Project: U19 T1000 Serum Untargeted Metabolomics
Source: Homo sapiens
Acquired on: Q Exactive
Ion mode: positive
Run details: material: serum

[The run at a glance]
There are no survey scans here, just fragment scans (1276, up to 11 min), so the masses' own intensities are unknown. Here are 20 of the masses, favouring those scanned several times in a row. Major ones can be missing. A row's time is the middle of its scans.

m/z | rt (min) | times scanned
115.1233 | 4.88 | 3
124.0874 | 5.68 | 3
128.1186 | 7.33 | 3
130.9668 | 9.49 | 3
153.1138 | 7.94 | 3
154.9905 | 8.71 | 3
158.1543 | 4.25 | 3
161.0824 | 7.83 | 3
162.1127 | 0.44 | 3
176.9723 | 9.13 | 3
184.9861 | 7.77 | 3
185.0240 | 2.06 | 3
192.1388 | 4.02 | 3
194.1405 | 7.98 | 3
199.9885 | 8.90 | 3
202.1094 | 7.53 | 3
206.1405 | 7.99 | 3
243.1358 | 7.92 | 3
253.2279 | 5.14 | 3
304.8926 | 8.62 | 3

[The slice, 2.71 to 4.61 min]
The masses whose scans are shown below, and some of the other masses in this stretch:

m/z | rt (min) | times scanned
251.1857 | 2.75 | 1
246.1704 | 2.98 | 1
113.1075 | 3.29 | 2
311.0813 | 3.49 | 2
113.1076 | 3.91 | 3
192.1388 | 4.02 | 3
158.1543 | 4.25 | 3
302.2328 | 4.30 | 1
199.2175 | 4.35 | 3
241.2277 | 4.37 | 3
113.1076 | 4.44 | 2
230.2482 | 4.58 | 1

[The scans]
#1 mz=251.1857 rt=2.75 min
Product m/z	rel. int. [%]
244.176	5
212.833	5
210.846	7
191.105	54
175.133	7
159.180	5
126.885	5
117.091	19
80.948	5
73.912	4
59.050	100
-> Ion C12H27O5+, likely [M+H]+ of C12H26O5; structure open.
Ranked candidates for C12H26O5 [M+H]+:
Tetrapropylene glycol, CC(O)COC(C)COC(C)COC(C)CO, p=0.52
CC(O)COC(C)COCC(C)OCC(C)O, p=0.05
1-[2-[2-(2-hydroxypropoxy)propoxy]propoxy]propan-2-ol, CC(O)COCC(C)OCC(C)OCC(C)O, p=0.05
CC(O)COCC(C)OC(C)COCC(C)O, p=0.05
none of these, p=0.33
Fragment ions:
175.133 = C9H19O3+ loss of C3H8O2
117.091 = C6H13O2+ loss of C6H14O3
59.050 = C3H7O+ loss of C9H20O4

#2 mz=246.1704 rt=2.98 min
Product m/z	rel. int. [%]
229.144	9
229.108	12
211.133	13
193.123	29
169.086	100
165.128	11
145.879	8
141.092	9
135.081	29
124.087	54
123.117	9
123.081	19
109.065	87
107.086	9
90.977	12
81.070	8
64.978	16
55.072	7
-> Ion C12H24NO4+, likely [M+NH4]+ of C12H20O4; structure open.
Fragment ions:
229.144 = C12H21O4+ loss of NH3
211.133 = C12H19O3+ loss of H2O + NH3
193.123 = C12H17O2+ loss of 2 H2O + NH3
169.086 = C9H13O3+
165.128 = C11H17O+
141.092 = C8H13O2+ loss of C4H11NO2
135.081 = C9H11O+
123.117 = C9H15+ loss of C3H9NO4
123.081 = C8H11O+
109.065 = C7H9O+
107.086 = C8H11+
81.070 = C6H9+ loss of C6H15NO4

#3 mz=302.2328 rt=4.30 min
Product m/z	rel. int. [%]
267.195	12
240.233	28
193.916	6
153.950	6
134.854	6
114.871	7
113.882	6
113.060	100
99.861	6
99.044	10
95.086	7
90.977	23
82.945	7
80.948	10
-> Composition C16H32NO4+; not identified further.
Fragment ions:
267.195 = C16H27O3+ loss of H2O + NH3
240.233 = C15H30NO+ loss of CH2O3
113.060 = C6H9O2+ loss of C10H23NO2
99.044 = C5H7O2+
95.086 = C7H11+

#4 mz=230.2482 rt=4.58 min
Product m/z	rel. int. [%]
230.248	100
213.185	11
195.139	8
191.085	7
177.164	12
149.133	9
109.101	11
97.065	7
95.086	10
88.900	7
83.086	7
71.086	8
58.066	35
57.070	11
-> Ion C14H32NO+, likely [M+H]+ of C14H31NO; structure open.
Fragment ions:
230.248 = C14H32NO+ (precursor)
109.101 = C8H13+
95.086 = C7H11+
83.086 = C6H11+
71.086 = C5H11+ loss of C9H21NO
58.066 = C3H8N+ loss of C11H24O
57.070 = C4H9+ loss of C10H23NO

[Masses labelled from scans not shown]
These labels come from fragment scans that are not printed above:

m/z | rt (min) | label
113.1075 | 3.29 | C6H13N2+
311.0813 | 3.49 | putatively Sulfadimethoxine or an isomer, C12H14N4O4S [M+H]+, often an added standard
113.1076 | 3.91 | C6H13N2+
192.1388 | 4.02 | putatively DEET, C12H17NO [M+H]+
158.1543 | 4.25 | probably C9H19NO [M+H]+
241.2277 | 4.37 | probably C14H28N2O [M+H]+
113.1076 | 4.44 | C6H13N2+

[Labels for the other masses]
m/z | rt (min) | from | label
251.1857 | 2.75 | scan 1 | probably C12H26O5 [M+H]+
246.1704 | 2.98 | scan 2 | probably C12H20O4 [M+NH4]+
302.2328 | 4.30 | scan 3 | C16H32NO4+
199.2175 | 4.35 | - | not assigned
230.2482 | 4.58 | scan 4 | probably C14H31NO [M+H]+